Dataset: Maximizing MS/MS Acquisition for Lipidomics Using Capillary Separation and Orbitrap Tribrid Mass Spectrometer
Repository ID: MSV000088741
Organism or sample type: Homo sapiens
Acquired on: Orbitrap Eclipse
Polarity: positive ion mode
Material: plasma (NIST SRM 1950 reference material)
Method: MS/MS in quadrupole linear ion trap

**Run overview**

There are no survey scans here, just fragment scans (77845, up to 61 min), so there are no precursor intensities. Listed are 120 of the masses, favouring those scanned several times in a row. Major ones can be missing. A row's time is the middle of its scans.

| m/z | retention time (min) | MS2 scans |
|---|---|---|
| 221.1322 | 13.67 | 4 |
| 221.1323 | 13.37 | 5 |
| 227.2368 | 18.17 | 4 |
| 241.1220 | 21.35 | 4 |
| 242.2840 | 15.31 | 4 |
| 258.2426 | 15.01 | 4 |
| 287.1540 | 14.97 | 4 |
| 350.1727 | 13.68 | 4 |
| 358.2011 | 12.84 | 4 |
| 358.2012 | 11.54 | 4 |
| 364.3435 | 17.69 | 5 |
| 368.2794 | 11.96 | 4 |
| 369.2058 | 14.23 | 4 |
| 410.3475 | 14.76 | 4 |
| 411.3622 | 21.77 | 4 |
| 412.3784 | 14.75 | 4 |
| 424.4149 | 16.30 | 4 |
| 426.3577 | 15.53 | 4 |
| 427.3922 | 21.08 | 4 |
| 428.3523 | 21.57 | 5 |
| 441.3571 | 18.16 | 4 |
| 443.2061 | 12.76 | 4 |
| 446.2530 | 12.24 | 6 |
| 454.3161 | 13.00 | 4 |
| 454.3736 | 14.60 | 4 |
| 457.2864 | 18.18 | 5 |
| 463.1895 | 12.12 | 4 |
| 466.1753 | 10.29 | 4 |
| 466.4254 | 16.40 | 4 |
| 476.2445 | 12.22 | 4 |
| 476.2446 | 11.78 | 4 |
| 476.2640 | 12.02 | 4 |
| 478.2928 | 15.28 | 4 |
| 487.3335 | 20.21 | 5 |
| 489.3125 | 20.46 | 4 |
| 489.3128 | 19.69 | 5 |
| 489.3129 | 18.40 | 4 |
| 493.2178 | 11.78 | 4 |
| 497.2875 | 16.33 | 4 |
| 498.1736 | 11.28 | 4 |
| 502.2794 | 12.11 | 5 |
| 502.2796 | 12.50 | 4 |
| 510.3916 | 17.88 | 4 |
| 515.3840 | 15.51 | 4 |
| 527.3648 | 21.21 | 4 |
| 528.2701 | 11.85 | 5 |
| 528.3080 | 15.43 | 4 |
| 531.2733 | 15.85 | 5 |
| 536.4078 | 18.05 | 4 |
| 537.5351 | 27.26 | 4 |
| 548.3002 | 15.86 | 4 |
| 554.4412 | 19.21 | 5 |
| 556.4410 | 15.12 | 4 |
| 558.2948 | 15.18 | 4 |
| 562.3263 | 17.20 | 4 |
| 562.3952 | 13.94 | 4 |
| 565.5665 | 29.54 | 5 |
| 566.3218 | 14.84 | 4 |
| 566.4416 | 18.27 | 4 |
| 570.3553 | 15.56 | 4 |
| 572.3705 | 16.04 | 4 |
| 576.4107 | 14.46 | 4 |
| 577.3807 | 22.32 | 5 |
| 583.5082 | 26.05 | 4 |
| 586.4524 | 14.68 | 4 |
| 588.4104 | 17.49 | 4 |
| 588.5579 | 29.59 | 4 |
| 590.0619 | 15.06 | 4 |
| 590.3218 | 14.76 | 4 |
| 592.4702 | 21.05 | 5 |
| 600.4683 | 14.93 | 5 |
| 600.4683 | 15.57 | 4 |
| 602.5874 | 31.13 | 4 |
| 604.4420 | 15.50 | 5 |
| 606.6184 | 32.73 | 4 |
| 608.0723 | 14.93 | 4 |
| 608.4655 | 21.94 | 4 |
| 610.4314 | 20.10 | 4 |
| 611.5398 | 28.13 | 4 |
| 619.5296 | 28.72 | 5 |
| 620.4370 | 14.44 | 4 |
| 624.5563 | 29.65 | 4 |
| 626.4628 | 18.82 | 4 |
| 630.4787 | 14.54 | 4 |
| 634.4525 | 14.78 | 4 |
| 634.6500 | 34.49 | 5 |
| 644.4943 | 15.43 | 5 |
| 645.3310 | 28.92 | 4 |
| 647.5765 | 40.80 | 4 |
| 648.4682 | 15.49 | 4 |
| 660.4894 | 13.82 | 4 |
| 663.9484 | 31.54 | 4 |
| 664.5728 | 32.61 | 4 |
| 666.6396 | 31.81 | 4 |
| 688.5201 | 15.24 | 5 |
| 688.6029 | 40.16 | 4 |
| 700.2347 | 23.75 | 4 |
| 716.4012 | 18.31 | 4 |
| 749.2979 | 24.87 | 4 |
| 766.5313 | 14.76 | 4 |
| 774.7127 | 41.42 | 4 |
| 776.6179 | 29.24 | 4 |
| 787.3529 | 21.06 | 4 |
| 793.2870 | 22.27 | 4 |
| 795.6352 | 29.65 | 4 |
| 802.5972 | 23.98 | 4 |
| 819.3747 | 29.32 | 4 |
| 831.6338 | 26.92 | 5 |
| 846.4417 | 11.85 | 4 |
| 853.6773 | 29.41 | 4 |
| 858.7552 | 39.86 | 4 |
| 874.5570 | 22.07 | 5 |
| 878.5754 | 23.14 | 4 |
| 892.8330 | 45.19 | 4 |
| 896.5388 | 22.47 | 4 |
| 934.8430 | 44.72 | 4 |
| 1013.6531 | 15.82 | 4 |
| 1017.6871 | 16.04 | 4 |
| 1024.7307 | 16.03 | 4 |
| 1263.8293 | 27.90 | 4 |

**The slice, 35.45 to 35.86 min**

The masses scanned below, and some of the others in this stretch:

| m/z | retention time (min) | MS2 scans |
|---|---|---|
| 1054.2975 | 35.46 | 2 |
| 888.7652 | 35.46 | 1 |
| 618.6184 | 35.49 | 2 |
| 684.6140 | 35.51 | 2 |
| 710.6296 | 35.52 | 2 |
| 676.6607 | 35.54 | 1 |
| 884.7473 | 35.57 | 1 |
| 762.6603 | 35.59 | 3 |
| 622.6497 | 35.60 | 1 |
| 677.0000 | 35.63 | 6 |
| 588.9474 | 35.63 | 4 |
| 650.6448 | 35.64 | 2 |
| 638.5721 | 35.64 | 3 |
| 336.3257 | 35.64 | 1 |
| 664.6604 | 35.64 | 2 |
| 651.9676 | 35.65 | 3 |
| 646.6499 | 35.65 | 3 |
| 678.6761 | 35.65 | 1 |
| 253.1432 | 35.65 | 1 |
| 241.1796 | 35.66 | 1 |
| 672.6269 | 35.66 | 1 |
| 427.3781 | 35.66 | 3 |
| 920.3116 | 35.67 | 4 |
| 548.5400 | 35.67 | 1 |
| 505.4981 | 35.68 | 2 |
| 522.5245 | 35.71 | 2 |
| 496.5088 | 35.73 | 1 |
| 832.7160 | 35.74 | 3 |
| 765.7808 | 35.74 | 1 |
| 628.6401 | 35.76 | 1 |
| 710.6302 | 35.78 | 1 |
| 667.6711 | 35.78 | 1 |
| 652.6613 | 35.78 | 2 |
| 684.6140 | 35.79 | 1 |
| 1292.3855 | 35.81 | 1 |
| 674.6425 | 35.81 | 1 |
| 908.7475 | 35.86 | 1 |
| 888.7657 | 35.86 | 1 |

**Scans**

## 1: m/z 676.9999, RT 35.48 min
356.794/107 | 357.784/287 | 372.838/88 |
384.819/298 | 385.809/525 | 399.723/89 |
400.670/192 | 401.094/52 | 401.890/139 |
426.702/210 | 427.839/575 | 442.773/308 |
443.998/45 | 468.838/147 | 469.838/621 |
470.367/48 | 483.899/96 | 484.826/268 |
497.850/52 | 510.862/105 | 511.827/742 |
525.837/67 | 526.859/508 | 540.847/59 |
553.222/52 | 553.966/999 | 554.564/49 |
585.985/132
Reads as inorganic or metal-containing ion. Estimated probability 0.65.

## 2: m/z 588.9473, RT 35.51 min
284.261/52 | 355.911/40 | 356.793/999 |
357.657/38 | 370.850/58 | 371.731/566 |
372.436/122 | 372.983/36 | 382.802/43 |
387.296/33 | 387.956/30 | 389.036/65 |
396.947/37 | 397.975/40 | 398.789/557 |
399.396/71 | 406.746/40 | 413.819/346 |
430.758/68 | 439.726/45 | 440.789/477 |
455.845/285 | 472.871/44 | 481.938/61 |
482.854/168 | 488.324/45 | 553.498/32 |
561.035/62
Reads as inorganic or metal-containing ion. Estimated probability 0.65.

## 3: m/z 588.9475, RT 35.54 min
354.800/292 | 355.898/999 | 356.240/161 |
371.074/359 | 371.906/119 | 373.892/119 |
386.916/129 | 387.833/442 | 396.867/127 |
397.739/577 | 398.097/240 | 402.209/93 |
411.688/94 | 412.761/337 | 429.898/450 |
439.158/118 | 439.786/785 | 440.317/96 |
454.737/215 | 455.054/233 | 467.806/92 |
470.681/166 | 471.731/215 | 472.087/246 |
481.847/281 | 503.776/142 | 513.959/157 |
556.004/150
Reads as inorganic or metal-containing ion. Estimated probability 0.65.

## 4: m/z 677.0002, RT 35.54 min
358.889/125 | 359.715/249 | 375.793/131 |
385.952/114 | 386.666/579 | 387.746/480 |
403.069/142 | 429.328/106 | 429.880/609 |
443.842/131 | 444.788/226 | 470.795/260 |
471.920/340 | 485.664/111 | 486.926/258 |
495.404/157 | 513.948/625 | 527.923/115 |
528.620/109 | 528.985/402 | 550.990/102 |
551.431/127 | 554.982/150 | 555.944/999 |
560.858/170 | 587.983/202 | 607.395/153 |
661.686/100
Reads as inorganic or metal-containing ion. Estimated probability 0.65.

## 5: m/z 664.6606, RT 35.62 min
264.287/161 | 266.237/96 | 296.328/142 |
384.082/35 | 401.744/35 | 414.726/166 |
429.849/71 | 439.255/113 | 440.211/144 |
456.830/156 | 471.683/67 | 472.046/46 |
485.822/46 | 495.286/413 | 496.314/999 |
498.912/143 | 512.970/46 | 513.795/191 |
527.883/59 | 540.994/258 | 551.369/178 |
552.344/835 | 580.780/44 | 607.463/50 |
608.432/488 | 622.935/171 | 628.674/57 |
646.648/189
Tentative composition C43H86NO3+. Some main peaks are unassigned, so the spectrum may be mixed.

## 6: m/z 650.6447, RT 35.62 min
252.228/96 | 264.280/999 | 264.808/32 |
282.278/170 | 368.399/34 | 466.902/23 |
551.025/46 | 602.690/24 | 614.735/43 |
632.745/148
Tentatively the lipid Cer 42:1;O2 (C42H83NO3, [M+H]+). A better scan would help confirm this. Estimated probability 0.58.
Fragment ions: m/z 282.278 C18H36NO+

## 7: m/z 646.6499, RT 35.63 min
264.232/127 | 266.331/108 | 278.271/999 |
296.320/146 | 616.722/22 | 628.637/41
Composition C43H84NO2+; not identified further. A better scan would help confirm this. Some main peaks are unassigned, so the spectrum may be mixed.

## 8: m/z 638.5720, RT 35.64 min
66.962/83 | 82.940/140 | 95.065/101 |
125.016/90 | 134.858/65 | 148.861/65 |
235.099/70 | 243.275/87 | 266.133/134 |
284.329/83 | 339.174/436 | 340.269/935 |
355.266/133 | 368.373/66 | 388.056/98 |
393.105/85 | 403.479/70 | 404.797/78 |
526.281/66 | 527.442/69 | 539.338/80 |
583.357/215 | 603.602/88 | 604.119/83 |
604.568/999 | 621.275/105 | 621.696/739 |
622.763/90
Tentative composition C39H76NO5+. Some main peaks are unassigned, so the spectrum may be mixed.

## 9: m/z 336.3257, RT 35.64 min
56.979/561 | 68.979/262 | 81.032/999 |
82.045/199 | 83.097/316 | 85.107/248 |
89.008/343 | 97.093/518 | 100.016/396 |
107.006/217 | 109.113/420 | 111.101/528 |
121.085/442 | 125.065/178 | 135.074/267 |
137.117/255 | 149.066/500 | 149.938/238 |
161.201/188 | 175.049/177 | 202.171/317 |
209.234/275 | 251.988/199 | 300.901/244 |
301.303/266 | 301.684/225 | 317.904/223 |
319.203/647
Unassigned.

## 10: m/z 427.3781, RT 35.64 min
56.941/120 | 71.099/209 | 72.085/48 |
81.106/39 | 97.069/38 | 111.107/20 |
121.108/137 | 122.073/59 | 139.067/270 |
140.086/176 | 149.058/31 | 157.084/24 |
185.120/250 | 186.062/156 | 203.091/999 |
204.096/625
Composition C26H51O4+; not identified further. A better scan would help confirm this. Some main peaks are unassigned, so the spectrum may be mixed.

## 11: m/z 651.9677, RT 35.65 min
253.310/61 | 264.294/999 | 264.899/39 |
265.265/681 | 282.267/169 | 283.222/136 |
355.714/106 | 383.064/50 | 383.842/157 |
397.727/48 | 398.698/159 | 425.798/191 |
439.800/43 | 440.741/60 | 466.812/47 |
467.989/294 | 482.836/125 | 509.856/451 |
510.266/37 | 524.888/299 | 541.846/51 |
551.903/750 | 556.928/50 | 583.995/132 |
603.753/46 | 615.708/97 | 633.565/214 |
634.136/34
Reads as inorganic or metal-containing ion. Estimated probability 0.65.

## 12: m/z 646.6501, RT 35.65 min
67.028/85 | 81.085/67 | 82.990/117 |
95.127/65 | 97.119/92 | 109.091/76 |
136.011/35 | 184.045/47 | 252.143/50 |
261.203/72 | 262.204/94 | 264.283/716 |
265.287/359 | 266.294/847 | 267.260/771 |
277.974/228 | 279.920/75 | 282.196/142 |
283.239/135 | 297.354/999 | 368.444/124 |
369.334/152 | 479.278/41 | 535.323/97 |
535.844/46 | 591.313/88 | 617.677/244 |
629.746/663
Composition C43H84NO2+; not identified further. A better scan would help confirm this. Some main peaks are unassigned, so the spectrum may be mixed.

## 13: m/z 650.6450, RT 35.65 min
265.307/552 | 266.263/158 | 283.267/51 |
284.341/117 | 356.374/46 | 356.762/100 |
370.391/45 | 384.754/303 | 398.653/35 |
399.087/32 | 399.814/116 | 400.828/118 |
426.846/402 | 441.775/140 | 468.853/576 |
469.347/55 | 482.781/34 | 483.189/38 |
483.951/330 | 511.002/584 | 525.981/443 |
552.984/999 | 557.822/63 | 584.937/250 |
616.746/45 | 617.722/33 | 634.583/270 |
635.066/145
Reads as inorganic or metal-containing ion. Estimated probability 0.65.

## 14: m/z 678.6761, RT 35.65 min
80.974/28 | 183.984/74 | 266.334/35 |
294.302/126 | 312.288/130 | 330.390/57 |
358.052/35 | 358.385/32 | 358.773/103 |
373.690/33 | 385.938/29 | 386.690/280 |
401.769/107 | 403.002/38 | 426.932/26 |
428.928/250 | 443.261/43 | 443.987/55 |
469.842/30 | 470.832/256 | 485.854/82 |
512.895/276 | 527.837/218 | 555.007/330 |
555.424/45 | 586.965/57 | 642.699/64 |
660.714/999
Tentative composition C44H88NO3+. Some main peaks are unassigned, so the spectrum may be mixed.

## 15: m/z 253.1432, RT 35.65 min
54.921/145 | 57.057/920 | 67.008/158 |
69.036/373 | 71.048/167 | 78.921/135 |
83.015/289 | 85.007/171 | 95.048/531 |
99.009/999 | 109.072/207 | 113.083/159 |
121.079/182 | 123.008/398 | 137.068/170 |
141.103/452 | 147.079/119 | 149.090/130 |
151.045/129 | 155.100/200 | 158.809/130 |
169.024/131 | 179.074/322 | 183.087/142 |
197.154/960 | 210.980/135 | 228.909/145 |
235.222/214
No confident match or formula.

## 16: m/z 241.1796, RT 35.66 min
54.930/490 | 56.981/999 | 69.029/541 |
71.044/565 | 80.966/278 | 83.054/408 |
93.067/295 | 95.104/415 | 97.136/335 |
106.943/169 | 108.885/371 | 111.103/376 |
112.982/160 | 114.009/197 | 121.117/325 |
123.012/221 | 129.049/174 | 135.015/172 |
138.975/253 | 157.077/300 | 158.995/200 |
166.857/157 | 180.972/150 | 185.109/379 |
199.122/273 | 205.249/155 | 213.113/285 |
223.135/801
No annotation.

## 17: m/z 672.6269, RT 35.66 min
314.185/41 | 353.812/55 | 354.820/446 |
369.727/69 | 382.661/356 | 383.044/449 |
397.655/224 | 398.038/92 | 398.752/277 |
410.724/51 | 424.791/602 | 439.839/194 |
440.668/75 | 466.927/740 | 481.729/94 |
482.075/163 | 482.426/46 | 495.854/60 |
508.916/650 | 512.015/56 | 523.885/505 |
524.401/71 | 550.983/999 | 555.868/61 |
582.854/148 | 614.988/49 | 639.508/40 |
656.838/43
Reads as inorganic or metal-containing ion. Estimated probability 0.65.

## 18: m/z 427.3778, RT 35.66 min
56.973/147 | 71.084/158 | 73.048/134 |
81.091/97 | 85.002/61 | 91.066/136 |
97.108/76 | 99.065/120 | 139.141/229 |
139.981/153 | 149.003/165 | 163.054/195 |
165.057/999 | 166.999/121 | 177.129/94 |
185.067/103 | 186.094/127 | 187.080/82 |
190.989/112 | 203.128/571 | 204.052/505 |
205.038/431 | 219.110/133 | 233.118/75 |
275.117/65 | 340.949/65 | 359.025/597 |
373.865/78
Composition C26H51O4+; not identified further. A better scan would help confirm this. Some main peaks are unassigned, so the spectrum may be mixed.

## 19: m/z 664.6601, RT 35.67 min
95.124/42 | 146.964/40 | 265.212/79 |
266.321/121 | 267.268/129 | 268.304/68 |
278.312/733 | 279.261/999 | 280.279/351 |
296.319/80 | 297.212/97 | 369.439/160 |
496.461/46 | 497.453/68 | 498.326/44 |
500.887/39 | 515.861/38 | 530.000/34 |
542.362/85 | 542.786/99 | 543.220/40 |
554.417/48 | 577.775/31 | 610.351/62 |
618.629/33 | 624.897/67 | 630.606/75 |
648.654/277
Composition C43H86NO3+; not identified further. A better scan would help confirm this. Some main peaks are unassigned, so the spectrum may be mixed.

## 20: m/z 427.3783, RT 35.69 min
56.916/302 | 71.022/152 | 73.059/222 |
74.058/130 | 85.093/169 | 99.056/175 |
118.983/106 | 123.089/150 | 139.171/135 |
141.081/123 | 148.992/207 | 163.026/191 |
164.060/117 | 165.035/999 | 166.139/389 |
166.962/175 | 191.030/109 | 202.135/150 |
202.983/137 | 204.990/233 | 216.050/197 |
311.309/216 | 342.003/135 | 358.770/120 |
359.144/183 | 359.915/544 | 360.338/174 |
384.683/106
Composition C26H51O4+; not identified further. A better scan would help confirm this. Some main peaks are unassigned, so the spectrum may be mixed.

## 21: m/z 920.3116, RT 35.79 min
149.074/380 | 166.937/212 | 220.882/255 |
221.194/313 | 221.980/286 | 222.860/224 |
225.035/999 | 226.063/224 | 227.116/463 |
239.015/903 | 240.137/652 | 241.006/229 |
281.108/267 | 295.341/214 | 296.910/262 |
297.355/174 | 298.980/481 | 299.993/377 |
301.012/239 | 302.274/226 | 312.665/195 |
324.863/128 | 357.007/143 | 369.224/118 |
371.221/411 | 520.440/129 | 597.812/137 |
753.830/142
Reads as siloxane background ion. A better scan would help confirm this. Estimated probability 0.93.

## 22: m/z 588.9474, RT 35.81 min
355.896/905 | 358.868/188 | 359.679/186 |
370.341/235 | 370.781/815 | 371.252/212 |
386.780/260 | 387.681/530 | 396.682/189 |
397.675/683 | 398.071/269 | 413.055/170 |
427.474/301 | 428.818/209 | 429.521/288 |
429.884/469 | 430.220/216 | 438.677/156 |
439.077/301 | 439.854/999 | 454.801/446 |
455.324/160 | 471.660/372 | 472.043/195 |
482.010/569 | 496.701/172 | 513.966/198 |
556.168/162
Reads as inorganic or metal-containing ion. Estimated probability 0.65.

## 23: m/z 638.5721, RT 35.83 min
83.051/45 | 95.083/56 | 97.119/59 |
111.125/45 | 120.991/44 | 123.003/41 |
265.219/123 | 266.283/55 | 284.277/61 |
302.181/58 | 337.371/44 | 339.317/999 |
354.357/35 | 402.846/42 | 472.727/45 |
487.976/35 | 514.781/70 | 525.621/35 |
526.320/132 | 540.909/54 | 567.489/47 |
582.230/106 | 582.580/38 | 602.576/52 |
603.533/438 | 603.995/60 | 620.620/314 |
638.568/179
Tentative composition C39H76NO5+. Some main peaks are unassigned, so the spectrum may be mixed.

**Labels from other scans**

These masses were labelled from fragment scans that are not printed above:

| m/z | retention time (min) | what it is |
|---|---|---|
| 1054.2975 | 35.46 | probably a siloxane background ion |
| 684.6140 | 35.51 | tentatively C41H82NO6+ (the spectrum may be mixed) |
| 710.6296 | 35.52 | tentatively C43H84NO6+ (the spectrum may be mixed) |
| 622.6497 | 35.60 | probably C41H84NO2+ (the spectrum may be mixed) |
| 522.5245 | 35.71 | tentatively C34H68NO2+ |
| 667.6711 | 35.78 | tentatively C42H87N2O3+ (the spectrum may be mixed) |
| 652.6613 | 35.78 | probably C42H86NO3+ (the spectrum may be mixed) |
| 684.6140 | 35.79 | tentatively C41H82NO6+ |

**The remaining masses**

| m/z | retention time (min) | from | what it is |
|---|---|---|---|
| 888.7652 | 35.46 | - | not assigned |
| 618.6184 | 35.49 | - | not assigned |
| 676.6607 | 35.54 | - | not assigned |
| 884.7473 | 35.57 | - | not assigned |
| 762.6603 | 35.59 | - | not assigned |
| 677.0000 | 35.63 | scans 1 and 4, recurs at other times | probably an inorganic or metal-containing ion (perhaps background, or a peak's tail) |
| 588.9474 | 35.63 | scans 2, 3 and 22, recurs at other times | probably an inorganic or metal-containing ion (perhaps background, or a peak's tail) |
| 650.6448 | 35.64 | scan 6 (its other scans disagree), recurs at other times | tentatively Cer 42:1;O2, C42H83NO3 [M+H]+ (perhaps background, or a peak's tail) |
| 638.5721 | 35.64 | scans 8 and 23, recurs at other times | tentatively C39H76NO5+ (the spectrum may be mixed) (perhaps background, or a peak's tail) |
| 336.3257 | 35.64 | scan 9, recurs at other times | not assigned (perhaps background, or a peak's tail) |
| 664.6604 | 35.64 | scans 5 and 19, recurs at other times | tentatively C43H86NO3+ (the spectrum may be mixed) (perhaps background, or a peak's tail) |
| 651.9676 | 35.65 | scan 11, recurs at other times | probably an inorganic or metal-containing ion (perhaps background, or a peak's tail) |
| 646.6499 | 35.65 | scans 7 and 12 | probably C43H84NO2+ (the spectrum may be mixed) |
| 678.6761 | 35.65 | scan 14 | tentatively C44H88NO3+ (the spectrum may be mixed) |
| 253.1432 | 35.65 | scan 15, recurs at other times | not assigned (perhaps background, or a peak's tail) |
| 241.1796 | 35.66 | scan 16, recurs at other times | not assigned (perhaps background, or a peak's tail) |
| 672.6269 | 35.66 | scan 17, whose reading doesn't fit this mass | not assigned |
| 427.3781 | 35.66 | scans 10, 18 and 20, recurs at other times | probably C26H51O4+ (the spectrum may be mixed) (perhaps background, or a peak's tail) |
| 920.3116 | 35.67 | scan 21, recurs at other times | probably a siloxane background ion (perhaps background, or a peak's tail) |
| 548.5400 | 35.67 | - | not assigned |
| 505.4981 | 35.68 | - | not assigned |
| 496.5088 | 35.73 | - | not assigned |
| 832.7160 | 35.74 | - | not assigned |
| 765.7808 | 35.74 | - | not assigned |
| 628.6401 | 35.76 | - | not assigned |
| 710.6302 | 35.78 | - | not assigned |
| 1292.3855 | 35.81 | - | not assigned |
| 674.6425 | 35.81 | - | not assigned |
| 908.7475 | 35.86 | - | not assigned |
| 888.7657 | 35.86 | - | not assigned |